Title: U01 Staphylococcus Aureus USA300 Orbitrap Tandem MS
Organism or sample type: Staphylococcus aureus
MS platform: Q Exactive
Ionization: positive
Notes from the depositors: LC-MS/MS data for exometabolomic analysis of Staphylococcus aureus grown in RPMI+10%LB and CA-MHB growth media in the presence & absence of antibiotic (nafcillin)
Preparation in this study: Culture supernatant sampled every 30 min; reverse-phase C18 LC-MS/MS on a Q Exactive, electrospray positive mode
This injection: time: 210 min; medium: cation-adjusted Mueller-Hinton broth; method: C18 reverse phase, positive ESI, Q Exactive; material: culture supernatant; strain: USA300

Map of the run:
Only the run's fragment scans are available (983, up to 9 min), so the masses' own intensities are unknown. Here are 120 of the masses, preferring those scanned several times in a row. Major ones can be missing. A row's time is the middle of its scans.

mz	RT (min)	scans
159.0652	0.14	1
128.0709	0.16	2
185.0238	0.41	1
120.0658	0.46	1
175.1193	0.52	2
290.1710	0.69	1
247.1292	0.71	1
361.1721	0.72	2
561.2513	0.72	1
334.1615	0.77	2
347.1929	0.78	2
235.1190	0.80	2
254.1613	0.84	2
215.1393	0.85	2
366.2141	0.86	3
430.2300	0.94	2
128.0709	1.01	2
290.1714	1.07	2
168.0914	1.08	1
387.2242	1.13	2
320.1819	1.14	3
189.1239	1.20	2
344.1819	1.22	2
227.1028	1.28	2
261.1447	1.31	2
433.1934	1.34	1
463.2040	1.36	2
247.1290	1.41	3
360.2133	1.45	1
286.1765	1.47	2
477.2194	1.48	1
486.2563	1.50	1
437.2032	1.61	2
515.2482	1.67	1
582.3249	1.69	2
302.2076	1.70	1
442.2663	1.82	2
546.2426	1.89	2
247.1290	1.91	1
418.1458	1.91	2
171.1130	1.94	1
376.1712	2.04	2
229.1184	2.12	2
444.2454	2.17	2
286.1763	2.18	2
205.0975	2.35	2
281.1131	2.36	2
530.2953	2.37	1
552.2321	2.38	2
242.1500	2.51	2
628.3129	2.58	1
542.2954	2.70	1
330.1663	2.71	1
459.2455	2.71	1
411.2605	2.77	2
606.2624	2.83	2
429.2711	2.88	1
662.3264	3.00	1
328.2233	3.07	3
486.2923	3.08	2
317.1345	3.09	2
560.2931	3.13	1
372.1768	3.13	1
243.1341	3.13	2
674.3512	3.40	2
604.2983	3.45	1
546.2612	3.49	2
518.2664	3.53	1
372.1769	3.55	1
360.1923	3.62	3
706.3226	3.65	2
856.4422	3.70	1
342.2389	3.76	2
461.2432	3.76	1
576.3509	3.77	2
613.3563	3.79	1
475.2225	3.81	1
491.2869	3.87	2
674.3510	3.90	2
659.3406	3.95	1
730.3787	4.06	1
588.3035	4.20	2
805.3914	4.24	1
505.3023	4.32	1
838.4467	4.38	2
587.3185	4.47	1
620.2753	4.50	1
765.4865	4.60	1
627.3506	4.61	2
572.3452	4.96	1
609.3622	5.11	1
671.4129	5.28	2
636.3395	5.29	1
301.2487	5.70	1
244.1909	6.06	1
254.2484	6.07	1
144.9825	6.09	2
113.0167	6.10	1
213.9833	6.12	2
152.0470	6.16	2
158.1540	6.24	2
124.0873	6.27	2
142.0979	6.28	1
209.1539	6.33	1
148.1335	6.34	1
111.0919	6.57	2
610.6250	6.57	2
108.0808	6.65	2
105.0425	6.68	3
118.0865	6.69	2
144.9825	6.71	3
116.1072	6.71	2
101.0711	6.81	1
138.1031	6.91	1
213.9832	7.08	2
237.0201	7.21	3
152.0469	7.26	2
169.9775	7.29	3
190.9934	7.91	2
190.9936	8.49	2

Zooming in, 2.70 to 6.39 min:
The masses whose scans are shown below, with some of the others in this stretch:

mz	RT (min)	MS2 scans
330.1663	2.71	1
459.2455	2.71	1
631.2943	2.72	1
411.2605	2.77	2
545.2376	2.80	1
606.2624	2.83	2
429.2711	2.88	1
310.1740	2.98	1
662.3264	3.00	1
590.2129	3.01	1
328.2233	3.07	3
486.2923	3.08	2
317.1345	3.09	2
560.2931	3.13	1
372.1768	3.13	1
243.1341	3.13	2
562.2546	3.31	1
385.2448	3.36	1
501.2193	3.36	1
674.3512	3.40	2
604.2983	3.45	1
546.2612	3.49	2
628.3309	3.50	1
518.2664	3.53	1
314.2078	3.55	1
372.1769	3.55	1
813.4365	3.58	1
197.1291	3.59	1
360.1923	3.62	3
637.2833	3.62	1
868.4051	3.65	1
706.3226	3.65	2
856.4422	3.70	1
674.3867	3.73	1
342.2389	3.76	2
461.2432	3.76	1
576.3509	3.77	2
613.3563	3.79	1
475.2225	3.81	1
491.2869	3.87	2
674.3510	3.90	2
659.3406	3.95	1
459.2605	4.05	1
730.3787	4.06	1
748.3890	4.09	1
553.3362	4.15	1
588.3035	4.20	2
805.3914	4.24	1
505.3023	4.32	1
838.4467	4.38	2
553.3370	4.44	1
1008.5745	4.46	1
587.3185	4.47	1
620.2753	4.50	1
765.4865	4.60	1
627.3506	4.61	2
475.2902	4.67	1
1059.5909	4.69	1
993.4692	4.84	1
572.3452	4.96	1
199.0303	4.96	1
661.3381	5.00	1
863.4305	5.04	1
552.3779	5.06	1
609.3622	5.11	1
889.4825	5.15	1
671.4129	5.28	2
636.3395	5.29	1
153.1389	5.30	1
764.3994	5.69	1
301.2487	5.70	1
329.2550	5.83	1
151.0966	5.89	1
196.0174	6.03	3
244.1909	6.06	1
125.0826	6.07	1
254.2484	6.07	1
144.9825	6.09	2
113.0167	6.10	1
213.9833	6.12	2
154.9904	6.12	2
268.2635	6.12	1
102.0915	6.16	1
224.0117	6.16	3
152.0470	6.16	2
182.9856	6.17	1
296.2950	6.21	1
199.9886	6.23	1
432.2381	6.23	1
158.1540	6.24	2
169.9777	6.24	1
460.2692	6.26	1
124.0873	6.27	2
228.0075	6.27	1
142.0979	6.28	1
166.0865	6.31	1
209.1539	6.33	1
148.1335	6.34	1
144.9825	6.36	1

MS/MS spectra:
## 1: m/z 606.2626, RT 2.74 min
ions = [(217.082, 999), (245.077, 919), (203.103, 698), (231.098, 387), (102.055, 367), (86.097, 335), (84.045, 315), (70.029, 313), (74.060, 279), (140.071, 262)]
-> C24H40N5O13+; most likely C24H39N5O13 as [M+H]+. No structure assigned.
Peak assignments:
  70.029 C3H4NO+
  74.060 C3H8NO+
  84.045 C4H6NO+
  86.097 C5H12N+
  102.055 C4H8NO2+
  140.071 C7H10NO2+
  203.103 C8H15N2O4+
  217.082 C8H13N2O5+
  231.098 C9H15N2O5+
  245.077 C9H13N2O6+

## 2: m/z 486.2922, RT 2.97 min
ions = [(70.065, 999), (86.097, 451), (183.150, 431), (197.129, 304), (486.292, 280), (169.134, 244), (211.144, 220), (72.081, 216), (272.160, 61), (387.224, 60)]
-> C22H40N5O7+; most likely C22H39N5O7 as [M+H]+. No structure assigned. Class: Polypeptides.
Candidates for C22H39N5O7 [M+H]+, with the chance of each:
  CC(C)CC(NC(=O)C1CCCN1C(=O)C(N)C(C)C)C(=O)NCC(=O)NC(C(=O)O)C(C)O (in silico) (0.12)
  something else (0.88)
Peak assignments:
  70.065 C4H8N+
  72.081 C4H10N+
  86.097 C5H12N+
  169.134 C9H17N2O+
  183.150 C10H19N2O+
  197.129 C10H17N2O2+
  211.144 C11H19N2O2+
  272.160 C12H22N3O4+
  387.224 C17H31N4O6+ loss of C5H9NO
  486.292 C22H40N5O7+ precursor

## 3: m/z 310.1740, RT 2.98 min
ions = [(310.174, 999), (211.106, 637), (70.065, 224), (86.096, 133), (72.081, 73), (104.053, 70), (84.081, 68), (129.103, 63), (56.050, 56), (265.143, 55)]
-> C13H25N3NaO4+; most likely C13H25N3O4 as [M+Na]+. No structure assigned.
Candidates for C13H25N3O4 [M+Na]+, with the chance of each:
  Gly-Ile-Val, CCC(C)C(NC(=O)CN)C(=O)NC(C(=O)O)C(C)C (0.12)
  Gly-Leu-Val, CC(C)CC(NC(=O)CN)C(=O)NC(C(=O)O)C(C)C (0.04)
  Ile-Gly-Val, CCC(C)C(N)C(=O)NCC(=O)NC(C(=O)O)C(C)C (0.03)
  something else (0.81)
Peak assignments:
  56.050 C3H6N+
  70.065 C4H8N+
  72.081 C4H10N+
  84.081 C5H10N+
  86.096 C5H12N+
  129.103 C6H13N2O+ loss of C7H12NNaO3
  211.106 C8H16N2NaO3+ loss of C5H9NO
  310.174 C13H25N3NaO4+ precursor

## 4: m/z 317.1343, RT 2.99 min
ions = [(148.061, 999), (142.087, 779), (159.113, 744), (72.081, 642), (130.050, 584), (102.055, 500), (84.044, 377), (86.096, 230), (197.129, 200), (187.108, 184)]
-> C13H21N2O7+; most likely C13H20N2O7 as [M+H]+. No structure assigned. Class: Carboxylic acids and derivatives.
Candidates for C13H20N2O7 [M+H]+, with the chance of each:
  CC(=O)C(=O)NC(C(=O)NC(CCC(=O)O)C(=O)O)C(C)C (in silico) (0.12)
  something else (0.88)
Peak assignments:
  72.081 C4H10N+
  84.044 C4H6NO+
  86.096 C5H12N+
  102.055 C4H8NO2+
  130.050 C5H8NO3+ loss of C8H13NO4
  142.087 C7H12NO2+ loss of C6H9NO5
  148.061 C5H10NO4+ loss of C8H11NO3
  159.113 C7H15N2O2+ loss of C6H6O5
  187.108 C8H15N2O3+ loss of C5H6O4
  197.129 C10H17N2O2+ loss of C3H4O5

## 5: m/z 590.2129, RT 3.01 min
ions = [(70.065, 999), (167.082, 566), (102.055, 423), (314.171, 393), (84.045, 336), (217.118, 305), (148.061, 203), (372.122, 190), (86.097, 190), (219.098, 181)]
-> C23H36N5O11S+; most likely C23H35N5O11S as [M+H]+. No structure assigned. Class: Polypeptides. This scan alone may not settle the call.
Candidates for C23H35N5O11S [M+H]+, with the chance of each:
  CSCCC(NC(=O)C1CCC(=O)N1)C(=O)NC(CCC(=O)O)C(=O)NC(C)C(=O)NC(CCC(=O)O)C(=O)O (in silico) (0.18)
  something else (0.82)
Peak assignments:
  70.065 C4H8N+
  84.045 C4H6NO+
  86.097 C5H12N+
  102.055 C4H8NO2+
  148.061 C5H10NO4+
  167.082 C8H11N2O2+
  217.118 C9H17N2O4+
  219.098 C8H15N2O5+
  314.171 C14H24N3O5+
  372.122 C15H22N3O6S+

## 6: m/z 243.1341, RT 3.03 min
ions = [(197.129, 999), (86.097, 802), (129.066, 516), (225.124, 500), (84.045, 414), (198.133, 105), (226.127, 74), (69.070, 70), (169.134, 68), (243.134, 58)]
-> C11H19N2O4+; most likely C11H18N2O4 as [M+H]+. No structure assigned. Class: Carboxylic acids and derivatives.
Candidates for C11H18N2O4 [M+H]+, with the chance of each:
  3-(5-butan-2-yl-3,6-dioxopiperazin-2-yl)propanoic acid, CCC(C)C1NC(=O)C(CCC(=O)O)NC1=O (0.07)
  PyroglutamylIsoleucine, CCC(C)C(NC(=O)C1CCC(=O)N1)C(=O)O (0.06)
  Pyroglutamylleucine, CC(C)CC(NC(=O)C1CCC(=O)N1)C(=O)O (0.05)
  something else (0.82)
Peak assignments:
  69.070 C5H9+ loss of C6H10N2O4
  84.045 C4H6NO+ loss of C7H13NO3
  86.097 C5H12N+ loss of C6H7NO4
  129.066 C5H9N2O2+ loss of C6H10O2
  169.134 C9H17N2O+ loss of C2H2O3
  197.129 C10H17N2O2+ loss of CH2O2
  225.124 C11H17N2O3+ loss of H2O
  243.134 C11H19N2O4+ precursor

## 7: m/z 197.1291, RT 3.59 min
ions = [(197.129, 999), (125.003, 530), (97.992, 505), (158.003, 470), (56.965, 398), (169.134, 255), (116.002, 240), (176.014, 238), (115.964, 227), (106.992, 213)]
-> Ion formula probably C10H17N2O2+. Possibly formed in the source. Some main peaks are unassigned, so the spectrum may be mixed.

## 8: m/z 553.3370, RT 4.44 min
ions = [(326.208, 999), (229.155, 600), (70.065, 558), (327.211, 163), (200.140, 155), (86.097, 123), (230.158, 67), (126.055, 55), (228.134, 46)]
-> [M+H]+ of C26H44N6O7; a weak lead is CCC(C)C(NC(=O)C(N)CC(N)=O)C(=O)N1CCCC1C(=O)N1CCCC1C(=O)NC(CC(C)C)C(=O)O or something close to it. Class: Polypeptides.
Peak assignments:
  70.065 C4H8N+
  86.097 C5H12N+
  126.055 C6H8NO2+
  200.140 C9H18N3O2+
  228.134 C10H18N3O3+
  229.155 C11H21N2O3+
  326.208 C16H28N3O4+

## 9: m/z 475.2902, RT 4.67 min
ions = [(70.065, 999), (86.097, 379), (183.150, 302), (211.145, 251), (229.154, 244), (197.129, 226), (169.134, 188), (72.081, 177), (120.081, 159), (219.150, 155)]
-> C25H39N4O5+; most likely C25H38N4O5 as [M+H]+. No structure assigned. Class: Polypeptides.
Candidates for C25H38N4O5 [M+H]+, with the chance of each:
  CC(C)CC(NC(=O)C1CCCN1C(=O)C(N)C(C)C)C(=O)NC(Cc1ccccc1)C(=O)O (in silico) (0.09)
  CCC(C)C(NC(=O)C1CCCN1C(=O)C(N)C(C)C)C(=O)NC(Cc1ccccc1)C(=O)O (in silico) (0.04)
  something else (0.87)
Peak assignments:
  70.065 C4H8N+
  72.081 C4H10N+
  86.097 C5H12N+
  120.081 C8H10N+
  169.134 C9H17N2O+
  183.150 C10H19N2O+
  197.129 C10H17N2O2+
  211.145 C11H19N2O2+
  219.150 C13H19N2O+
  229.154 C11H21N2O3+

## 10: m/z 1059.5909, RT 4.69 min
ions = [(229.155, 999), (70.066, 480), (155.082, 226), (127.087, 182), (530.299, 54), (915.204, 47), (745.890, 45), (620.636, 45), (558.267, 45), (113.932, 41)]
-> Composition C54H79N10O12+; not identified further. Class: Polypeptides.
Peak assignments:
  70.066 C4H8N+
  127.087 C6H11N2O+
  155.082 C7H11N2O2+
  229.155 C11H21N2O3+

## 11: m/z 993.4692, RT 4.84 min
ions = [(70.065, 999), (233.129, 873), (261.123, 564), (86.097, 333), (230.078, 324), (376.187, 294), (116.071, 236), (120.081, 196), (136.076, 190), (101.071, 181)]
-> C47H65N10O14+; most likely C47H64N10O14 as [M+H]+. No structure assigned. Class: Polypeptides.
Peak assignments:
  70.065 C4H8N+
  86.097 C5H12N+
  101.071 C4H9N2O+
  116.071 C5H10NO2+
  120.081 C8H10N+
  136.076 C8H10NO+
  230.078 C8H12N3O5+
  233.129 C13H17N2O2+
  261.123 C14H17N2O3+

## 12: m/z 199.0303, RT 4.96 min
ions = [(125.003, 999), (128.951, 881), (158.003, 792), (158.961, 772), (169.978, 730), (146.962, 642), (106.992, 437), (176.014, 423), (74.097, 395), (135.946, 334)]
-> Probably not a sample metabolite as such: iron adduct ion, FeC7H13NO2+.

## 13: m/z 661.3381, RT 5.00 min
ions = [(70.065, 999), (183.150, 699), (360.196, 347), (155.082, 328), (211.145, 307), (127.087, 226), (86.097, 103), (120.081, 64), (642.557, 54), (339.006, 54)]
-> Ion formula probably C32H49N6O7S+.
Peak assignments:
  70.065 C4H8N+
  86.097 C5H12N+
  120.081 C8H10N+
  127.087 C6H11N2O+
  155.082 C7H11N2O2+
  183.150 C10H19N2O+
  211.145 C11H19N2O2+

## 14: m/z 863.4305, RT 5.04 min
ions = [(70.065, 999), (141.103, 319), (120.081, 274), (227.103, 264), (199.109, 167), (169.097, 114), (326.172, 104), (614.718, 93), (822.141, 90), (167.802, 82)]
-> C43H59N8O11+; most likely C43H58N8O11 as [M+H]+. No structure assigned. Class: Polypeptides.
Peak assignments:
  70.065 C4H8N+
  120.081 C8H10N+
  141.103 C7H13N2O+
  169.097 C8H13N2O2+
  199.109 C9H15N2O3+
  227.103 C10H15N2O4+

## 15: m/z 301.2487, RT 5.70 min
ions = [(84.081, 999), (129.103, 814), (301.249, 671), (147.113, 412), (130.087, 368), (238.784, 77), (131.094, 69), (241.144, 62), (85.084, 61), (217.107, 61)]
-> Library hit: Lys-C10:0; C16H32N2O3; [M+H]+; CCCCCCCCCC(=O)NC(CCCCN)C(=O)O. The isomer C10:0 N-Acyl Lysine (CCCCCCCCCC(=O)NCCCCC(N)C(=O)O) fits about as well.
Peak assignments:
  84.081 C5H10N+
  129.103 C6H13N2O+ loss of C10H20O2
  130.087 C6H12NO2+ loss of C10H21NO
  147.113 C6H15N2O2+ loss of C10H18O
  301.249 C16H33N2O3+ precursor

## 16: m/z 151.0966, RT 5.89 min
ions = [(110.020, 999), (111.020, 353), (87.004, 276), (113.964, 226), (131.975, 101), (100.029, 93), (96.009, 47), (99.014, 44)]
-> Ion formula probably C6H15O4+. Some main peaks are unassigned, so the spectrum may be mixed.

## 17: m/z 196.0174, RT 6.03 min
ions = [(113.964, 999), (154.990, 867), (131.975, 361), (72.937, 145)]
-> Reads as inorganic or metal-containing ion.

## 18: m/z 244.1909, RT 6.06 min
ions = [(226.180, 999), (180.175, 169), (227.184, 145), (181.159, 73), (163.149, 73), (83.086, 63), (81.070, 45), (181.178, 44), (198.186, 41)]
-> C13H26NO3+; most likely C13H25NO3 as [M+H]+. No structure assigned.
Peak assignments:
  81.070 C6H9+ loss of C7H17NO3
  83.086 C6H11+ loss of C7H15NO3
  163.149 C12H19+
  180.175 C12H22N+ loss of CH2O2 + H2O
  181.159 C12H21O+ loss of CH5NO2
  198.186 C12H24NO+ loss of CH2O2
  226.180 C13H24NO2+ loss of H2O

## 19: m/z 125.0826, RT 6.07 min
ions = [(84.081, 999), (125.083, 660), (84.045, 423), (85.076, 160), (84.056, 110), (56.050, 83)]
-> Low-mass fragments fit 84.081 C5H10N+, 84.056 C3H6N3+, 84.045 C4H6NO+, 56.050 C3H6N+. No formula scored well. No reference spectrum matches.

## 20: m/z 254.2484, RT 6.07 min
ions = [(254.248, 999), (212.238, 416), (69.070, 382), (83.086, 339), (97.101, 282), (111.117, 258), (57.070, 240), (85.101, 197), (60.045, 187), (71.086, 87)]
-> Composition C16H32NO+; not identified further.
Peak assignments:
  57.070 C4H9+ loss of C12H23NO
  60.045 C2H6NO+ loss of C14H26
  69.070 C5H9+ loss of C11H23NO
  71.086 C5H11+ loss of C11H21NO
  83.086 C6H11+ loss of C10H21NO
  85.101 C6H13+ loss of C10H19NO
  97.101 C7H13+ loss of C9H19NO
  111.117 C8H15+ loss of C8H17NO
  212.238 C14H30N+ loss of C2H2O
  254.248 C16H32NO+ precursor

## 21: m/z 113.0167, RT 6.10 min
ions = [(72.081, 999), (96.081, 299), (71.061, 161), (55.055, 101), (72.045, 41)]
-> No formula scored well. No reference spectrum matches.

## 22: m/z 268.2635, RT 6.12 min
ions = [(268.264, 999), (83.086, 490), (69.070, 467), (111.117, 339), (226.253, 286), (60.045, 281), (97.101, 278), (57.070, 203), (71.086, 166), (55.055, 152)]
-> Composition C17H34NO+; not identified further.
Peak assignments:
  55.055 C4H7+
  57.070 C4H9+
  60.045 C2H6NO+
  69.070 C5H9+ loss of C12H25NO
  71.086 C5H11+ loss of C12H23NO
  83.086 C6H11+ loss of C11H23NO
  97.101 C7H13+ loss of C10H21NO
  111.117 C8H15+ loss of C9H19NO
  226.253 C15H32N+ loss of C2H2O
  268.264 C17H34NO+ precursor

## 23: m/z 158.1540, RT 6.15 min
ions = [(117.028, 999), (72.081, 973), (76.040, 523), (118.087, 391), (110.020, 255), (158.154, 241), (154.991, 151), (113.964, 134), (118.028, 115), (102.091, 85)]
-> C9H20NO+; most likely C9H19NO as [M+H]+. No structure assigned. Some main peaks are unassigned, so the spectrum may be mixed.

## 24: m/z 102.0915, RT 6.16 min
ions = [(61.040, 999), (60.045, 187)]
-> Composition C5H12NO+; not identified further. Some main peaks are unassigned, so the spectrum may be mixed.

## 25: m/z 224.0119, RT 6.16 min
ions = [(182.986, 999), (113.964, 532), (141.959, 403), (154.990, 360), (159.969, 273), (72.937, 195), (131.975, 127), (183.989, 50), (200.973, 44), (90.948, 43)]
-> Reads as inorganic or metal-containing ion.

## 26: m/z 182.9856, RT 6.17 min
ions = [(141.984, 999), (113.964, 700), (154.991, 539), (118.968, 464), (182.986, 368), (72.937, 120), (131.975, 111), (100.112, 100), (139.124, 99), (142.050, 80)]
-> Reads as inorganic or metal-containing ion.

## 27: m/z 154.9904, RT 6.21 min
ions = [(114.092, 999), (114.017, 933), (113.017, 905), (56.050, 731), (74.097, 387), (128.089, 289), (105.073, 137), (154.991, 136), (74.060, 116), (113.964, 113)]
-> No formula scored well. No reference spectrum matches.

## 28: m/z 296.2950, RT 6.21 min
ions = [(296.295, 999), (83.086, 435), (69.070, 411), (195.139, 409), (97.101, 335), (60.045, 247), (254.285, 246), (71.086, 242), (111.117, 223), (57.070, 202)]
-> Ion formula probably C19H38NO+.
Peak assignments:
  57.070 C4H9+
  60.045 C2H6NO+
  69.070 C5H9+
  71.086 C5H11+
  83.086 C6H11+
  97.101 C7H13+ loss of C12H25NO
  111.117 C8H15+ loss of C11H23NO
  254.285 C17H36N+ loss of C2H2O
  296.295 C19H38NO+ precursor

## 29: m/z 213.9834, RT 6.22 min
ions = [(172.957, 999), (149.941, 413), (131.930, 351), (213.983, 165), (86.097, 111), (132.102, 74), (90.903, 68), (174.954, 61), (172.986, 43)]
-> Reads as inorganic or metal-containing ion.

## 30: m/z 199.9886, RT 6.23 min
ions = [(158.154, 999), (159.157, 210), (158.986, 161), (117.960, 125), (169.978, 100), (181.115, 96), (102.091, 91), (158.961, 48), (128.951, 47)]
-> Reads as inorganic or metal-containing ion.

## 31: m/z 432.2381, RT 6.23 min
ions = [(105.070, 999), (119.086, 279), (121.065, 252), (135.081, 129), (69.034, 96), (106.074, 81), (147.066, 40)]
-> Ion formula probably C24H34NO6+.
Peak assignments:
  69.034 C4H5O+
  105.070 C8H9+
  119.086 C9H11+
  121.065 C8H9O+
  135.081 C9H11O+
  147.066 C6H11O4+

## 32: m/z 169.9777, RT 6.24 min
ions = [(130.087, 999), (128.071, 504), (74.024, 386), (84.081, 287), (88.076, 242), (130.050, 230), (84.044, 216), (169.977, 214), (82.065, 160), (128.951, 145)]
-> No formula scored well. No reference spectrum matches.

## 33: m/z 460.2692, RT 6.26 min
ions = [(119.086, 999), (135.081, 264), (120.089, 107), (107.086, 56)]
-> Low-mass fragments fit 135.081 C9H11O+, 119.086 C9H11+, 107.086 C8H11+. No formula scored well. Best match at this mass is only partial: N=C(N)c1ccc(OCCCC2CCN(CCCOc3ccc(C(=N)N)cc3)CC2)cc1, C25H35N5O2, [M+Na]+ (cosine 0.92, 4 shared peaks).

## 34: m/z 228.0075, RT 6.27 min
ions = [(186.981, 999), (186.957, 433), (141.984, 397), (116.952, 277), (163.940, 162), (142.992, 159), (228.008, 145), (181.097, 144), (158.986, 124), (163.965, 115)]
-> Reads as inorganic or metal-containing ion.

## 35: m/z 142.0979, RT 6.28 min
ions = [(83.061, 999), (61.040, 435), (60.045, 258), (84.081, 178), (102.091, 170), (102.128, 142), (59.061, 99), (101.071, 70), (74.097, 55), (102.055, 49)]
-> Ion formula probably C6H12N3O+.
Peak assignments:
  59.061 C2H7N2+ loss of C4H5NO
  60.045 C2H6NO+ loss of C4H6N2
  74.097 C4H12N+ loss of C2N2O
  83.061 C4H7N2+ loss of C2H5NO
  84.081 C5H10N+ loss of CH2N2O
  101.071 C4H9N2O+ loss of C2H3N
  102.091 C5H12NO+ loss of CN2

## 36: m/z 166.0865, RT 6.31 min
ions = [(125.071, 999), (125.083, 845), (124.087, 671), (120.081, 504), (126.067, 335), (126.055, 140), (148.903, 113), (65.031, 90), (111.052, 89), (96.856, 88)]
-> C9H12NO2+; most likely C9H11NO2 as [M+H]+. No structure assigned.

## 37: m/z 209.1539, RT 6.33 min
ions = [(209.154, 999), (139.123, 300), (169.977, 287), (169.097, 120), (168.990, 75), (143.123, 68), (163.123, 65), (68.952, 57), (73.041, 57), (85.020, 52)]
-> Low-mass fragments fit 163.123 C10H15N2+, 139.123 C8H15N2+. No formula scored well. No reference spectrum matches.

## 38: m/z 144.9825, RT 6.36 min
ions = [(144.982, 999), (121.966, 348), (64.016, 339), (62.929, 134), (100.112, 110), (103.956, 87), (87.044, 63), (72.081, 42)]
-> No formula scored well. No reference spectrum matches.

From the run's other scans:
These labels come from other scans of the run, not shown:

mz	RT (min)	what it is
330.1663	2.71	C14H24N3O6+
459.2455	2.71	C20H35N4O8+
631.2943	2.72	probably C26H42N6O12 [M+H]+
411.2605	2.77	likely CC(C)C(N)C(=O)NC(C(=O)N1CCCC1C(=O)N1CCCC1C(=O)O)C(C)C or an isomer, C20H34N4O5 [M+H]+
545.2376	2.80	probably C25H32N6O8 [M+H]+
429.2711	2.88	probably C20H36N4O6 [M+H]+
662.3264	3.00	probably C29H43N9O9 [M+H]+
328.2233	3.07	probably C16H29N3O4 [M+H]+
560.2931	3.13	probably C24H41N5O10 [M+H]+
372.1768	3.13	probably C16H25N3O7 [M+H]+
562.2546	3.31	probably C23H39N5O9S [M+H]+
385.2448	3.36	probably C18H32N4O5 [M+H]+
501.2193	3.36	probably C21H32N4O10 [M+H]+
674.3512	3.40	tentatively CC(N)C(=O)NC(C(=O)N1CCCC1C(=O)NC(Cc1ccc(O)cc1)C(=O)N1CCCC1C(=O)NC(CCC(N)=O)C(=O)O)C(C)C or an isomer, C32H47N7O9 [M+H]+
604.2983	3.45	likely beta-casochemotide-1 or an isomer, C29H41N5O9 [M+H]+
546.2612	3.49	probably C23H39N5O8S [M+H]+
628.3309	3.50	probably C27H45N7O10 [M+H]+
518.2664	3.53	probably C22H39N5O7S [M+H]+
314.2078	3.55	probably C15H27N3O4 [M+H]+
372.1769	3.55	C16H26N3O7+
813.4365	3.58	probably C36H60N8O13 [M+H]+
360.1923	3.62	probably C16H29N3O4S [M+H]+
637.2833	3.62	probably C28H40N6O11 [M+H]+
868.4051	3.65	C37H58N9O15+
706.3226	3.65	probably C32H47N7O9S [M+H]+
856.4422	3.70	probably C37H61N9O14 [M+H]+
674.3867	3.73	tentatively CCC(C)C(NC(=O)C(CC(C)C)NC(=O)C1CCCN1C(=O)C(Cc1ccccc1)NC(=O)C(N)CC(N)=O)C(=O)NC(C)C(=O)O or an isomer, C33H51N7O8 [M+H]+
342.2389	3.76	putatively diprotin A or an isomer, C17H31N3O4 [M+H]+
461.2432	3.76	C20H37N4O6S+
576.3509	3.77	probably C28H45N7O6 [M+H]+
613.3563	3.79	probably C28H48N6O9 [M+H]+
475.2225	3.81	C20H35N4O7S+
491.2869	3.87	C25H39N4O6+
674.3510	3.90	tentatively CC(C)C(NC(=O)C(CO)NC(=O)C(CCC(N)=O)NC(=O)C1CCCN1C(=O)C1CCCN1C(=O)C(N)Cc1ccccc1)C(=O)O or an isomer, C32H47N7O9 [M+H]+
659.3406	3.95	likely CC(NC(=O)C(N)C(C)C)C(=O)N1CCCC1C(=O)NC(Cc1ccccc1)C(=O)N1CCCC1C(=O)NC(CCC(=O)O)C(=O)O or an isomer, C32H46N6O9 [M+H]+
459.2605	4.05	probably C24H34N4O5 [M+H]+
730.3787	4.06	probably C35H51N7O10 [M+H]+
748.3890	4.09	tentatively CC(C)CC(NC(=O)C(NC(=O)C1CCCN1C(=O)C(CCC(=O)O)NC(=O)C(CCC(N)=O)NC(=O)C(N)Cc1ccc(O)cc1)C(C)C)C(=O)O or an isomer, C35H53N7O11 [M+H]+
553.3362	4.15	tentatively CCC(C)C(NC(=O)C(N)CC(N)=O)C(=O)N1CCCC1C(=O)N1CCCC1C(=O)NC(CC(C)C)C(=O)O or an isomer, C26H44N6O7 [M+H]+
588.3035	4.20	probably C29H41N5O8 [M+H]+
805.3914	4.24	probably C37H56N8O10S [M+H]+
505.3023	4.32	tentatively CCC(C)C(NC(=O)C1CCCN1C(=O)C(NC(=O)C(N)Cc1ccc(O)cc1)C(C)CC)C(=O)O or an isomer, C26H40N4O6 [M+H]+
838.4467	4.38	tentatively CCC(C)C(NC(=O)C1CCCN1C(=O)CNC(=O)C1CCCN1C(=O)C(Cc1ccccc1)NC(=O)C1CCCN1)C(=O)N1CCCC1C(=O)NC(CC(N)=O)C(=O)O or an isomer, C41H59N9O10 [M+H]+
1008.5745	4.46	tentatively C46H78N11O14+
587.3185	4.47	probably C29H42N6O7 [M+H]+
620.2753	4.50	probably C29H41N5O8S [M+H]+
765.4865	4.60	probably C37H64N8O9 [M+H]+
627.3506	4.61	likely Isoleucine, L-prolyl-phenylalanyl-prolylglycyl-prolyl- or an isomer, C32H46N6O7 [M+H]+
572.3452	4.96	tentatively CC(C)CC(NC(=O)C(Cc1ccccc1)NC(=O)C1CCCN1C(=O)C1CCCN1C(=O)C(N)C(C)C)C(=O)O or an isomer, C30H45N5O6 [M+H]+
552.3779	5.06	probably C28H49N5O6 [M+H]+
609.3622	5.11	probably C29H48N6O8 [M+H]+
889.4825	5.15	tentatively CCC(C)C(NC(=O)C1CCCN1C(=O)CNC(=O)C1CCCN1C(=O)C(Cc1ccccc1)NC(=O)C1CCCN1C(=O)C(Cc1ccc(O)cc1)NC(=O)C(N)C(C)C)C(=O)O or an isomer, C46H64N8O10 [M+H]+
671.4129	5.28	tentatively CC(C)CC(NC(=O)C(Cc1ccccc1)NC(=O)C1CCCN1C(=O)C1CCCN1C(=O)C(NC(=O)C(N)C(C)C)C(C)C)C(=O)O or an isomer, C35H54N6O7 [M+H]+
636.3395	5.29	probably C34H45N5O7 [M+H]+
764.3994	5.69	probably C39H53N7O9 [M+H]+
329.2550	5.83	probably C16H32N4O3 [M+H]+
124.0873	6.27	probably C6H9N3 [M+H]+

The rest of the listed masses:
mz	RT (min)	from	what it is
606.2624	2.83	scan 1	probably C24H39N5O13 [M+H]+
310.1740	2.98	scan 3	probably C13H25N3O4 [M+Na]+
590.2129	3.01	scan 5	probably C23H35N5O11S [M+H]+
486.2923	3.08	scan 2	probably C22H39N5O7 [M+H]+
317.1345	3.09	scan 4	probably C13H20N2O7 [M+H]+
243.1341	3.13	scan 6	probably C11H18N2O4 [M+H]+
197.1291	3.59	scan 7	tentatively C10H17N2O2+ (the spectrum may be mixed)
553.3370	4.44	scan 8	tentatively CCC(C)C(NC(=O)C(N)CC(N)=O)C(=O)N1CCCC1C(=O)N1CCCC1C(=O)NC(CC(C)C)C(=O)O or an isomer, C26H44N6O7 [M+H]+
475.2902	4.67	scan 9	probably C25H38N4O5 [M+H]+
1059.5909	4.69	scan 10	C54H79N10O12+
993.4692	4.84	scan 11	probably C47H64N10O14 [M+H]+
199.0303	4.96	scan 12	probably an iron adduct ion
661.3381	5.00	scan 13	tentatively C32H49N6O7S+
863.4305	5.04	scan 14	probably C43H58N8O11 [M+H]+
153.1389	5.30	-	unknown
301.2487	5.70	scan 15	putatively Lys-C10:0 or an isomer, C16H32N2O3 [M+H]+
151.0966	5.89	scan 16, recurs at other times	tentatively C6H15O4+ (the spectrum may be mixed) (perhaps background, or a peak's tail)
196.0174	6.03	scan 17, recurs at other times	probably an inorganic or metal-containing ion (perhaps background, or a peak's tail)
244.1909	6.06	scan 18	probably C13H25NO3 [M+H]+
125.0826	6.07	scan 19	unknown
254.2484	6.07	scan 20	C16H32NO+
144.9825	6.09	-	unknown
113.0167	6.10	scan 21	unknown
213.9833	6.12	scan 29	probably an inorganic or metal-containing ion
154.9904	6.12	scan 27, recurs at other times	unknown (perhaps background, or a peak's tail)
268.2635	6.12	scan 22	C17H34NO+
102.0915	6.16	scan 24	probably C5H12NO+ (the spectrum may be mixed)
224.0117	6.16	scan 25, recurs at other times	probably an inorganic or metal-containing ion (perhaps background, or a peak's tail)
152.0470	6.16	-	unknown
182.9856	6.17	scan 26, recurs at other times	probably an inorganic or metal-containing ion (perhaps background, or a peak's tail)
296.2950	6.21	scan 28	tentatively C19H38NO+
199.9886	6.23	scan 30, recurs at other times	probably an inorganic or metal-containing ion (perhaps background, or a peak's tail)
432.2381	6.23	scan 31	tentatively C24H34NO6+
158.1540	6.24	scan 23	probably C9H19NO [M+H]+ (the spectrum may be mixed)
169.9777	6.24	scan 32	unknown
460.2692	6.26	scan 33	unknown
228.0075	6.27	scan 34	probably an inorganic or metal-containing ion
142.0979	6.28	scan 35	tentatively C6H12N3O+
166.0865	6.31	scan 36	probably C9H11NO2 [M+H]+
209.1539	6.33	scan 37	unknown
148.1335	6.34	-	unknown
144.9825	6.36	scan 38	unknown